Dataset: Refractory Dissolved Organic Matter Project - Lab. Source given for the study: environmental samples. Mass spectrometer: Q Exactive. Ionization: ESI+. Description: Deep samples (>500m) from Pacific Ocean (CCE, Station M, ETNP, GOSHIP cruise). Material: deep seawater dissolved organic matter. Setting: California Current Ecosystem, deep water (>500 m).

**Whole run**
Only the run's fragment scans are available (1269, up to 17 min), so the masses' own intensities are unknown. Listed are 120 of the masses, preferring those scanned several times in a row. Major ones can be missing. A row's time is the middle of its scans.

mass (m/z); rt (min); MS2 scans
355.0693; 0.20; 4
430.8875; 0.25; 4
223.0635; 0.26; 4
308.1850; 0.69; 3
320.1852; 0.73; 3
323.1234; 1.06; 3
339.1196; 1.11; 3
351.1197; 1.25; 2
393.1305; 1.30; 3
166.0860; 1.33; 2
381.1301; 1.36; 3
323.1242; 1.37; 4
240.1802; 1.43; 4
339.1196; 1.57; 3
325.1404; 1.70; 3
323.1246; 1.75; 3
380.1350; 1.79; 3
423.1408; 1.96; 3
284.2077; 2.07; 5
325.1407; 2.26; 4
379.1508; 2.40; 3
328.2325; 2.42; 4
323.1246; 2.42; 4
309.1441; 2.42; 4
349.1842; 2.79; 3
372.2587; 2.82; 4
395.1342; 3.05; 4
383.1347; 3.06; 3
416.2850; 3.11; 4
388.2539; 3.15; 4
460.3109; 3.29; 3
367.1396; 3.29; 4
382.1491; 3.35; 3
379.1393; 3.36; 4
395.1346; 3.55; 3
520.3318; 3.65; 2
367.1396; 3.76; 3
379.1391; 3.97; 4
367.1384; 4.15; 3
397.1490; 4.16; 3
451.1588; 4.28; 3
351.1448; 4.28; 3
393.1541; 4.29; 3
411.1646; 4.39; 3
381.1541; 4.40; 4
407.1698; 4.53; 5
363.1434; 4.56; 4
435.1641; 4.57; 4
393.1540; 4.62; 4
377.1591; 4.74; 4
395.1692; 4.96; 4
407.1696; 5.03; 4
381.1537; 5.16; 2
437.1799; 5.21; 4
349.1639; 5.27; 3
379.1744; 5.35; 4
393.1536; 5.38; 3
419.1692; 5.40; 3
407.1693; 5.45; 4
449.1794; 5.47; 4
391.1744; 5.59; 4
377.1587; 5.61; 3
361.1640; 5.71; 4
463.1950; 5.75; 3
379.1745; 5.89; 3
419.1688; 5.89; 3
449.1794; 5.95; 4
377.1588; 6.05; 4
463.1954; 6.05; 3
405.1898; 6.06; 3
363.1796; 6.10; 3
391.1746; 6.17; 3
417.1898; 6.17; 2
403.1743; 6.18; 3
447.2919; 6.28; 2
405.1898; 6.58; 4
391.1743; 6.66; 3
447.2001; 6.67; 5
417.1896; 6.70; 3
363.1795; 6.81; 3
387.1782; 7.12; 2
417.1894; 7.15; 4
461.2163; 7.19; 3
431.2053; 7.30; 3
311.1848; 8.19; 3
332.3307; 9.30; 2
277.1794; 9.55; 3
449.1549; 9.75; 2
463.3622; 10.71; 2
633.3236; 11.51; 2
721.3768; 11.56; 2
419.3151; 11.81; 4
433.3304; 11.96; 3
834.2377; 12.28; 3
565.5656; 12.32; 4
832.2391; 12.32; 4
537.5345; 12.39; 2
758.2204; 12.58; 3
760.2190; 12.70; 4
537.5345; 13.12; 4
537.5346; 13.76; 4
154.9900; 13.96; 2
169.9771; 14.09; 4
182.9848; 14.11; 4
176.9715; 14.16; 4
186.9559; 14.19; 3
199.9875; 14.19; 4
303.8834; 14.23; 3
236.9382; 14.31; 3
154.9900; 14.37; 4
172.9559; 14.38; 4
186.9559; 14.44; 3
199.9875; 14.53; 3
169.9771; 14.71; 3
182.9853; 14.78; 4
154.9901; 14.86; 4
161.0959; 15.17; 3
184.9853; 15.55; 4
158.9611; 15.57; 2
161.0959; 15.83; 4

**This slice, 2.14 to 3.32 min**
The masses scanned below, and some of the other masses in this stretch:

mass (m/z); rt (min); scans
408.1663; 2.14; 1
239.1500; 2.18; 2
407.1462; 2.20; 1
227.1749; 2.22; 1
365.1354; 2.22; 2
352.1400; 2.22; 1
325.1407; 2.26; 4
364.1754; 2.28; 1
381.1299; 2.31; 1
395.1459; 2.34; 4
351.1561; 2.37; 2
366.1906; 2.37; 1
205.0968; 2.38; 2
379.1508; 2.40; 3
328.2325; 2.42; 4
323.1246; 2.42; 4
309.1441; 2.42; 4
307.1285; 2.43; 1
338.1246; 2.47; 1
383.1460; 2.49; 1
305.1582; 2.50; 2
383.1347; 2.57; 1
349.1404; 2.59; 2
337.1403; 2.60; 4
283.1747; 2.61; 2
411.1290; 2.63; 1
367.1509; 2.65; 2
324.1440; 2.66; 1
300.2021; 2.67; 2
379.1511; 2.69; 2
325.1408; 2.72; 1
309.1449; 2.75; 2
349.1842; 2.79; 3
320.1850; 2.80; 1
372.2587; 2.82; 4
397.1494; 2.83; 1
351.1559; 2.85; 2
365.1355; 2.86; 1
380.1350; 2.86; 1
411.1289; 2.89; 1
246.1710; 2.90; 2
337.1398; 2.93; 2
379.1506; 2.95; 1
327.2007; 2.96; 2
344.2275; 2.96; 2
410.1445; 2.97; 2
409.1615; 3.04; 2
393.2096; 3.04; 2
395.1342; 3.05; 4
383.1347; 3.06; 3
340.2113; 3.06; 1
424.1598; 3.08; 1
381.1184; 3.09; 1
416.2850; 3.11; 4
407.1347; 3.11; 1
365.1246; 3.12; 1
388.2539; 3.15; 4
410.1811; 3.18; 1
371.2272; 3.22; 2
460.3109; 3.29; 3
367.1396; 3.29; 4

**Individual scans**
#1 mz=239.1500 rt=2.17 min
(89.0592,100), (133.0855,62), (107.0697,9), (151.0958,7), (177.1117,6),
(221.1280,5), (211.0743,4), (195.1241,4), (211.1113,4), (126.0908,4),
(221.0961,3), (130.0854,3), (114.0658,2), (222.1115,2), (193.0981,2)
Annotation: Low-mass fragments fit 151.0958 C6H15O4+, 133.0855 C6H13O3+, 107.0697 C4H11O3+, 89.0592 C4H9O2+. Possible markers: 133.0855 (polyethylene glycol unit), 89.0592 (polyethylene glycol unit).

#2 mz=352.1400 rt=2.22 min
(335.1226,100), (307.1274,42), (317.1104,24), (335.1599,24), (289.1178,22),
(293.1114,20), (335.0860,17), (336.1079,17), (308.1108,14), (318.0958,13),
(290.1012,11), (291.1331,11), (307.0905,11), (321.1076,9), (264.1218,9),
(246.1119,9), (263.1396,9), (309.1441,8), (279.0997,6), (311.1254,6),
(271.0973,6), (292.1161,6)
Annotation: Likely metal adduct ion. Confidence 0.62.

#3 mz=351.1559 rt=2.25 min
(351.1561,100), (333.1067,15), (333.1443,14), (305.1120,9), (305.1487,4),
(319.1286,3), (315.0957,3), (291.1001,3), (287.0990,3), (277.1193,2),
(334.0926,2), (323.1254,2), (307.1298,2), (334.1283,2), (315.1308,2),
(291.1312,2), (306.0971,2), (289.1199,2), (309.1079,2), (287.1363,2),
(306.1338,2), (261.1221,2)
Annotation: Losses from the precursor: NH3 to 334.1283, H2O to 333.1443, CH4O to 319.1286, CH2O2 to 305.1487.

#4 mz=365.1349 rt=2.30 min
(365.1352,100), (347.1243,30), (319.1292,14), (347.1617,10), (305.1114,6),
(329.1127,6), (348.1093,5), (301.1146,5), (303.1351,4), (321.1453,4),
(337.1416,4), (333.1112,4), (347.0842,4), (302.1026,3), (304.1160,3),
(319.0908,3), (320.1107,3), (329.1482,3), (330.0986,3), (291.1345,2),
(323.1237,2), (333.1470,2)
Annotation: Tentative composition C20H22NaO5+. This scan alone may not settle the call. Confidence 0.79.
Peaks: 365.1352 precursor; 347.1243 C20H20NaO4+ (H2O lost); 323.1237 C18H20NaO4+ (C2H2O lost); 321.1453 C19H22NaO3+ (CO2 lost); 319.1292 C19H20NaO3+ (CH2O2 lost); 303.1351 C19H20NaO2+ (CH2O3 lost); 291.1345 C18H20NaO2+ (C2H2O3 lost)

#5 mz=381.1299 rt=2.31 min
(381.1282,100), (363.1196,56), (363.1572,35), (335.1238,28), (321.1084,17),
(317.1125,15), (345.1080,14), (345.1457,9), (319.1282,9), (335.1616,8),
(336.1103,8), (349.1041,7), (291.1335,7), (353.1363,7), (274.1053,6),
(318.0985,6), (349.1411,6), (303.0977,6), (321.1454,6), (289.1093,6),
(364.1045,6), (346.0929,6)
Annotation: Likely metal adduct ion. Confidence 0.64.

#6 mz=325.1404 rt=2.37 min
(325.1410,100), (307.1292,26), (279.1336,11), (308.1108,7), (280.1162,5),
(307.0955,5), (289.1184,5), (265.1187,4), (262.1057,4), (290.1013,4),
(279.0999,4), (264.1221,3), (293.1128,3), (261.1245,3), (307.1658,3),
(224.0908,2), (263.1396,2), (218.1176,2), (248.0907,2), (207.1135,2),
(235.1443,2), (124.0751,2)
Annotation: Losses from the precursor: H2O to 307.1292, 2 H2O to 289.1184, CH2O2 to 279.1336, C2H4O2 to 265.1187. Candidate ion formulas, none certain: C13H26O7P+, score 0.57. Top candidate: [M+H]+ of C13H25O7P. If C13H26O7P+: fragments: 307.1292 C13H24O6P+, 293.1128 C12H22O6P+, 289.1184 C13H22O5P+, 279.1336 C12H24O5P+, 265.1187 C11H22O5P+, 263.1396 C12H24O4P+, 261.1245 C12H22O4P+, 235.1443 C11H24O3P+, 207.1135 C9H20O3P+.

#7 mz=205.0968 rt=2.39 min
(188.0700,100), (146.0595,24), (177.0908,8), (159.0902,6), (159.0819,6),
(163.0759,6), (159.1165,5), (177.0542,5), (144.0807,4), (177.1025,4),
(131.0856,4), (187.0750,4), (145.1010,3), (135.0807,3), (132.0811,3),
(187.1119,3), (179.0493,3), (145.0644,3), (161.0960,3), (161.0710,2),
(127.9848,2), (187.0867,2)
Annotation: Losses from the precursor: NH3 to 188.0700. Candidate ion formulas, none certain: C11H13N2O2+, score 0.94. Top candidate: [M+H]+ of C11H12N2O2. If C11H13N2O2+: fragment formulas: 188.0700 C11H10NO2+, 159.0902 C10H11N2+, 146.0595 C9H8NO+, 144.0807 C10H10N+. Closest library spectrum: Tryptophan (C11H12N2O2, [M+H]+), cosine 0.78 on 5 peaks; too weak to name it.

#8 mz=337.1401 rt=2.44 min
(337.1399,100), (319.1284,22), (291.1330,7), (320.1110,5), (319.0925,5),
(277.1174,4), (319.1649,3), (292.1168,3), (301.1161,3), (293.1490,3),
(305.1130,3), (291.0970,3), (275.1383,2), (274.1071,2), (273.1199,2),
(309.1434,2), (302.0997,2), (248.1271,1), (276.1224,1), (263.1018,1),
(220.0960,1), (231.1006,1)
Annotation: Tentative composition C16H21N2O6+. Confidence 0.85.
Peaks: 337.1399 precursor; 320.1110 C16H18NO6+ (NH3 lost); 319.1284 C16H19N2O5+ (H2O lost); 309.1434 C15H21N2O5+ (CO lost); 301.1161 C16H17N2O4+ (2 H2O lost); 293.1490 C15H21N2O4+ (CO2 lost); 292.1168 C15H18NO5+ (CH3NO lost); 291.1330 C15H19N2O4+ (CH2O2 lost); 291.0970 C14H15N2O5+ (C2H6O lost); 277.1174 C14H17N2O4+ (C2H4O2 lost); 276.1224 C15H18NO4+ (CH3NO2 lost); 275.1383 C15H19N2O3+ (CH2O3 lost); 274.1071 C15H16NO4+ (CH5NO2 lost); 263.1018 C13H15N2O4+ (C3H6O2 lost); 248.1271 C14H18NO3+ (C2H3NO3 lost); 231.1006 C14H15O3+; 220.0960 C12H14NO3+

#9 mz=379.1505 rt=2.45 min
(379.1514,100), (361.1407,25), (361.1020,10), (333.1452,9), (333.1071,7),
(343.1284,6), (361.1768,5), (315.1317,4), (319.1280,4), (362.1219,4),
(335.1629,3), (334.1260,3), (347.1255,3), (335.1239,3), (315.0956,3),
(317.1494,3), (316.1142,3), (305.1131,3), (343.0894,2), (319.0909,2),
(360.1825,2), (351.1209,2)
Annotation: Tentative composition C21H24NaO5+. This scan alone may not settle the call.

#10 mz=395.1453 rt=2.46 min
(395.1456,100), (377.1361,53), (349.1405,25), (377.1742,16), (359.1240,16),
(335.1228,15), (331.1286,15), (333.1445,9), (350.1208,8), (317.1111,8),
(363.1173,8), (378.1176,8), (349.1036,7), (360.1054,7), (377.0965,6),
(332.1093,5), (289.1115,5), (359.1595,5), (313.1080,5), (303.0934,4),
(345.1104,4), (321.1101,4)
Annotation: Tentative composition C21H24NaO6+. This scan alone may not settle the call.

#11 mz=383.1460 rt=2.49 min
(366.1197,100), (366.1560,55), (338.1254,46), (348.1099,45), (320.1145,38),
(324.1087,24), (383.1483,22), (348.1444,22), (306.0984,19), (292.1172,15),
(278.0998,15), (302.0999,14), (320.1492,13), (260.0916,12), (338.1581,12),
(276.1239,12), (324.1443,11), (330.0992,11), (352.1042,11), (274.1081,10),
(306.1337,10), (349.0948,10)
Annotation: Tentative composition C20H24NaO6+. Another ion of the same compound would help confirm this.

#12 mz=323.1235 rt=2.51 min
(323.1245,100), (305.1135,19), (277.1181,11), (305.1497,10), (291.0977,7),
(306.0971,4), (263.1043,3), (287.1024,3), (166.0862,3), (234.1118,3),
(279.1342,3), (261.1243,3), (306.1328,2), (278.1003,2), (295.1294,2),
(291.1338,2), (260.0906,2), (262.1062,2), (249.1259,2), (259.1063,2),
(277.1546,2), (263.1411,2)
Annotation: Losses from the precursor: NH3 to 306.0971, CH4O to 291.0977, 2 H2O to 287.1024, CH2O2 to 277.1181.

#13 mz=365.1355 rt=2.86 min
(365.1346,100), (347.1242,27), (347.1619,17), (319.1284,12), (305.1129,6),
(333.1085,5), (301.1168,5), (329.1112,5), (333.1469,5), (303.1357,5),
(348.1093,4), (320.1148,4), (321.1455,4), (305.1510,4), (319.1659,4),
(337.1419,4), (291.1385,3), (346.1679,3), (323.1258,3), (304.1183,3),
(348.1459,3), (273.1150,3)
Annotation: Losses from the precursor: H2O to 347.1242, CH4O to 333.1085, CH2O2 to 319.1284, C2H4O2 to 305.1129.

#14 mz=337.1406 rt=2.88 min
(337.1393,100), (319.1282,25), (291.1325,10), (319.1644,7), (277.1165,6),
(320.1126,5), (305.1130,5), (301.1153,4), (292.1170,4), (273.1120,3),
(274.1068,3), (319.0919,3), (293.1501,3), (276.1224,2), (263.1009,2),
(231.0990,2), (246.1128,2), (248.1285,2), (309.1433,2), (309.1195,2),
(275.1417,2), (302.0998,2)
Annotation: Tentative composition C16H26KO5+. Another ion of the same compound would help confirm this.

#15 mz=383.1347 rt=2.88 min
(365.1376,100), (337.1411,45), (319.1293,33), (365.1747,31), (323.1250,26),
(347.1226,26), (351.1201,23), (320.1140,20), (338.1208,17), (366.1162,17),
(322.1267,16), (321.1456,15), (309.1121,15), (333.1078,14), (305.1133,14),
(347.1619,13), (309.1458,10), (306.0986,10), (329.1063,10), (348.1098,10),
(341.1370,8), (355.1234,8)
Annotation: Likely metal adduct ion. Confidence 0.51.

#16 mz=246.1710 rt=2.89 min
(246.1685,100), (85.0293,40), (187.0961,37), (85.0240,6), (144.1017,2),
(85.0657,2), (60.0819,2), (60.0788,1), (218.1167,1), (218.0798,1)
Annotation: Losses from the precursor: C3H9N to 187.0961. Low-mass fragments fit 144.1017 C7H14NO2+.

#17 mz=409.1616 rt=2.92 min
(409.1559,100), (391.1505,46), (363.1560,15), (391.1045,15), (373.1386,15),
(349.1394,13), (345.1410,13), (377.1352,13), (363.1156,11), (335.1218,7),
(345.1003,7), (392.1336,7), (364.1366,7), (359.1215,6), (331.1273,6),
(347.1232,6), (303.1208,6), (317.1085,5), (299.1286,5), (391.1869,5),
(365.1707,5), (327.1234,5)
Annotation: Losses from the precursor: H2O to 391.1505, 2 H2O to 373.1386, CH2O2 to 363.1560, C2H4O2 to 349.1394.

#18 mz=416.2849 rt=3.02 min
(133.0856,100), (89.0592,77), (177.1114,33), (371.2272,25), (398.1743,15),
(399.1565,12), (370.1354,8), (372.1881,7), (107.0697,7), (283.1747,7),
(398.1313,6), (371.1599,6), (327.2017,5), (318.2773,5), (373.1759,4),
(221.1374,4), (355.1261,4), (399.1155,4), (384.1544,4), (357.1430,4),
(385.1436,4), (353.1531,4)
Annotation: Ion C18H42NO9+, likely [M+NH4]+ of C18H38O9; structure open. Confidence 0.79. Likely class: Organooxygen compounds.
Candidates for C18H38O9 [M+NH4]+, with the chance of each: 3,6,9,12,15,18,21,24-octaoxahexacosan-1-ol, CCOCCOCCOCCOCCOCCOCCOCCOCCO (0.41); something else (0.59)
Peaks: 283.1747 C12H27O7+; 221.1374 C10H21O5+; 177.1114 C8H17O4+; 133.0856 C6H13O3+; 107.0697 C4H11O3+; 89.0592 C4H9O2+

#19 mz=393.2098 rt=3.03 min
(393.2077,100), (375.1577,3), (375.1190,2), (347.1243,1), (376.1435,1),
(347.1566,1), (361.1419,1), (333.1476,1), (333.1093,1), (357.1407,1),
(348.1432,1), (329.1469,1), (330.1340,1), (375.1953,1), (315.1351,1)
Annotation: Tentative composition C16H34NaO9+. Another ion of the same compound would help confirm this.

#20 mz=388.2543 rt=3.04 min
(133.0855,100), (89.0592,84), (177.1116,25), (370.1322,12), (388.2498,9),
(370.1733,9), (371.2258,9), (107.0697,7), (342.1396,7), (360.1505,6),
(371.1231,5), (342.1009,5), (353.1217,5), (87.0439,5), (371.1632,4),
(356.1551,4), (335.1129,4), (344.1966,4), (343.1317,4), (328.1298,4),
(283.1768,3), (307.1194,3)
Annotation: Likely Octaethylene glycol, OCCOCCOCCOCCOCCOCCOCCOCCO (C16H34O9, [M+NH4]+). Confidence 0.83.
Candidates for C16H34O9 [M+NH4]+, with the chance of each: Octaethylene glycol, OCCOCCOCCOCCOCCOCCOCCOCCO (0.83); something else (0.17)
Peaks: 388.2498 precursor; 371.2258 C16H35O9+ (NH3 lost); 177.1116 C8H17O4+ (piece *CCOCCOCCOCCO); 133.0855 C6H13O3+ (piece *CCOCCOCCO); 107.0697 C4H11O3+ (piece *OCCOCCO); 89.0592 C4H9O2+ (piece *CCOCCO); 87.0439 C4H7O2+

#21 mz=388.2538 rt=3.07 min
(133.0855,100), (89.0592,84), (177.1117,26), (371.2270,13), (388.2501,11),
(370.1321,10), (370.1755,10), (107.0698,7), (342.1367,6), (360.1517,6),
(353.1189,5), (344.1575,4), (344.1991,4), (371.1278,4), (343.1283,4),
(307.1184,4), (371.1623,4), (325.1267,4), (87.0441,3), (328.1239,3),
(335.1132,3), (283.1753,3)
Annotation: Likely Octaethylene glycol, OCCOCCOCCOCCOCCOCCOCCOCCO (C16H34O9, [M+NH4]+). Confidence 0.82.
Candidates for C16H34O9 [M+NH4]+, with the chance of each: Octaethylene glycol, OCCOCCOCCOCCOCCOCCOCCOCCO (0.82); something else (0.18)
Peaks: 388.2501 precursor; 371.2270 C16H35O9+ (NH3 lost); 177.1117 C8H17O4+ (piece *CCOCCOCCOCCO); 133.0855 C6H13O3+ (piece *CCOCCOCCO); 107.0698 C4H11O3+ (piece *OCCOCCO); 89.0592 C4H9O2+ (piece *CCOCCO)

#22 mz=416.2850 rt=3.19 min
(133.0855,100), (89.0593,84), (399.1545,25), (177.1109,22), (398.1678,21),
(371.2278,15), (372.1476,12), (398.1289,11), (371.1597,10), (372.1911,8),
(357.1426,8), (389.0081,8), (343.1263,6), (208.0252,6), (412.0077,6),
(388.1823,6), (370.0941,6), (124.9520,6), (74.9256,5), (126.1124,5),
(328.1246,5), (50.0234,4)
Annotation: Tentative composition C18H42NO9+. Confidence 0.70.
Peaks: 177.1109 C8H17O4+; 133.0855 C6H13O3+; 89.0593 C4H9O2+

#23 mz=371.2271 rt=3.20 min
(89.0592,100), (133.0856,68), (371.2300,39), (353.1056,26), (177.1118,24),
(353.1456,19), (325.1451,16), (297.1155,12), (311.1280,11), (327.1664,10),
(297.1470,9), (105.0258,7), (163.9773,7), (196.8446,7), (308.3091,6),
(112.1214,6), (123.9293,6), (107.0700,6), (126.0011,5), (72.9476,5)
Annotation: Appears at about the same time as scan 20, and together they fit one molecule, C16H34O9, as [M+NH4]+ there and [M+H]+ here. Tentatively Octaethylene glycol, OCCOCCOCCOCCOCCOCCOCCOCCO or a related isomer (C16H34O9, [M+H]+). Another ion of the same compound would help confirm this. Confidence 0.52.
Peaks: 371.2300 precursor; 177.1118 C8H17O4+; 133.0856 C6H13O3+; 107.0700 C4H11O3+; 89.0592 C4H9O2+

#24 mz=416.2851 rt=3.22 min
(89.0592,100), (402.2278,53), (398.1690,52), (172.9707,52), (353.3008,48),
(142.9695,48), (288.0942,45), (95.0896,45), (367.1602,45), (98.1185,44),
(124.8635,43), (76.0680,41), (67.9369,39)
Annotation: Tentative composition C18H42NO9+. This scan alone may not settle the call.

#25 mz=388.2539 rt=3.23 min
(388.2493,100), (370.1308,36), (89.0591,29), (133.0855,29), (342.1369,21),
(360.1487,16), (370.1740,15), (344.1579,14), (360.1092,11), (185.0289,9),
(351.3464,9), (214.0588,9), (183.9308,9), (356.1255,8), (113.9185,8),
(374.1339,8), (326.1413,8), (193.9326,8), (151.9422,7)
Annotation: Tentative composition C16H38NO9+. This scan alone may not settle the call.

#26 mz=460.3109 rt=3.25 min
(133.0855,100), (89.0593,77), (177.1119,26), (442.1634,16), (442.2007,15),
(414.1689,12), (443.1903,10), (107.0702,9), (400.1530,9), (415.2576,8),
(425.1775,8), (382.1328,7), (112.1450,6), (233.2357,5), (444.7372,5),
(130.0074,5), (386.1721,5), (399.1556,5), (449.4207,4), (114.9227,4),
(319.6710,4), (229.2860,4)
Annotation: Ion C20H46NO10+, likely [M+NH4]+ of C20H42O10; structure open. Confidence 0.85. Likely class: Organooxygen compounds.
Candidates for C20H42O10 [M+NH4]+, with the chance of each: PEG-10EO, CCOCCOCCOCCOCCOCCOCCOCCOCCOCCO (0.19); OCCOCCOCCOCCOCCCCOCCOCCOCCOCCO (0.05); OCCOCCOCCOCCCCOCCOCCOCCOCCOCCO (in silico) (0.04); something else (0.72)
Peaks: 177.1119 C8H17O4+; 133.0855 C6H13O3+; 107.0702 C4H11O3+; 89.0593 C4H9O2+

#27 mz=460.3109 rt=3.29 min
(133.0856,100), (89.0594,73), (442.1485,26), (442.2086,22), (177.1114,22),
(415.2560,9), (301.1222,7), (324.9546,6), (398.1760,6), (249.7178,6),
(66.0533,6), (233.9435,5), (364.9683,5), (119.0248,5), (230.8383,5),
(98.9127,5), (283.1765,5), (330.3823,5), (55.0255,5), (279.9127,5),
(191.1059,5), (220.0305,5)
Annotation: Ion C20H46NO10+, likely [M+NH4]+ of C20H42O10; structure open. Confidence 0.85. Likely class: Organooxygen compounds.
Candidates for C20H42O10 [M+NH4]+, with the chance of each: PEG-10EO, CCOCCOCCOCCOCCOCCOCCOCCOCCOCCO (0.19); OCCOCCOCCOCCOCCCCOCCOCCOCCOCCO (0.05); OCCOCCOCCOCCCCOCCOCCOCCOCCOCCO (in silico) (0.04); something else (0.72)
Peaks: 191.1059 C12H15O2+; 177.1114 C8H17O4+; 133.0856 C6H13O3+; 89.0594 C4H9O2+

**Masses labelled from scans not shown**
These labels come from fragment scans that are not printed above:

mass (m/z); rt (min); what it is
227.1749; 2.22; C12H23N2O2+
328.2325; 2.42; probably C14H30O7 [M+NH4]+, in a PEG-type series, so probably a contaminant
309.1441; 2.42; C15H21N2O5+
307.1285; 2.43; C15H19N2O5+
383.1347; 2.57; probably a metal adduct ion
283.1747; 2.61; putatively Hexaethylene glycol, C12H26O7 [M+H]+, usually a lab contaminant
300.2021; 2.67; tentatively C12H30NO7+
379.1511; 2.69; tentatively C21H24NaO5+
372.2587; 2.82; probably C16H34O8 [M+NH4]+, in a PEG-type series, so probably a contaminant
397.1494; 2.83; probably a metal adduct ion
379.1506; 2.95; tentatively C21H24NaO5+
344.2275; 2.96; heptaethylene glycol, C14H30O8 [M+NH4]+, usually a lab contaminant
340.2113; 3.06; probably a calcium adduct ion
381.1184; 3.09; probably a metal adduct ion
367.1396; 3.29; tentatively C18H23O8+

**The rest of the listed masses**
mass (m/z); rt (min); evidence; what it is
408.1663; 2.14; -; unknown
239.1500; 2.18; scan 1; unknown
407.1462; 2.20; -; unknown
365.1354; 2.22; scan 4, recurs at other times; tentatively C20H22NaO5+ (perhaps background, or a peak's tail)
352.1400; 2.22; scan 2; probably a metal adduct ion
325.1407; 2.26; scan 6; unknown
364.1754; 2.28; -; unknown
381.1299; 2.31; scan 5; probably a metal adduct ion
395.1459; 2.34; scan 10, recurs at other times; tentatively C21H24NaO6+ (perhaps background, or a peak's tail)
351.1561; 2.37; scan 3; unknown
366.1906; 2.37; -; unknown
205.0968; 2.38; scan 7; unknown
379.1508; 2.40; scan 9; tentatively C21H24NaO5+
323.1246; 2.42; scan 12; unknown
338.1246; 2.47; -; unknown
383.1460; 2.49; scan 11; tentatively C20H24NaO6+
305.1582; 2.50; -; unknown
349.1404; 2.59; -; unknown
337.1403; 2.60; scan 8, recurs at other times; tentatively C16H21N2O6+ (perhaps background, or a peak's tail)
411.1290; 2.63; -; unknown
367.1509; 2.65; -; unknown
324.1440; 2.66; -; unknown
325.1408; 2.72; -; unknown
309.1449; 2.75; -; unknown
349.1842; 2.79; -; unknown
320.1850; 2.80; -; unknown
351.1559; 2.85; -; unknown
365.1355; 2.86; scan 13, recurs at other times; unknown (perhaps background, or a peak's tail)
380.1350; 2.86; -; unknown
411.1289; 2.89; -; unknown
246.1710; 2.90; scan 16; unknown
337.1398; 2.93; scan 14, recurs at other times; tentatively C16H26KO5+ (perhaps background, or a peak's tail)
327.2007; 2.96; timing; probably [M+H]+ of the molecule that gives 344.2275 (heptaethylene glycol), usually a lab contaminant
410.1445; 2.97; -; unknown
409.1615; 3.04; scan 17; unknown
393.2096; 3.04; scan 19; tentatively C16H34NaO9+
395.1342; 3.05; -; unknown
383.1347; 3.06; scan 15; probably a metal adduct ion
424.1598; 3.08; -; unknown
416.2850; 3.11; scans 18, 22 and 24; probably C18H38O9 [M+NH4]+, in a PEG-type series, so probably a contaminant
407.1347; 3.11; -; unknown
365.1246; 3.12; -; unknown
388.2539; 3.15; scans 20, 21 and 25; likely Octaethylene glycol, C16H34O9 [M+NH4]+, usually a lab contaminant
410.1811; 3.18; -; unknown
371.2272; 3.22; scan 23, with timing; probably [M+H]+ of the molecule that gives 388.2539 (likely Octaethylene glycol), usually a lab contaminant
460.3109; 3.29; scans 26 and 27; probably C20H42O10 [M+NH4]+, in a PEG-type series, so probably a contaminant

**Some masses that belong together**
- At 2.96 min, 2 masses probably come from one molecule, heptaethylene glycol (C14H30O8), usually a lab contaminant: 344.2275 [M+NH4]+ and 327.2007 [M+H]+.
- At 3.15 min, 2 masses probably come from one molecule, likely Octaethylene glycol (C16H34O9), usually a lab contaminant: 388.2539 [M+NH4]+ and 371.2272 [M+H]+.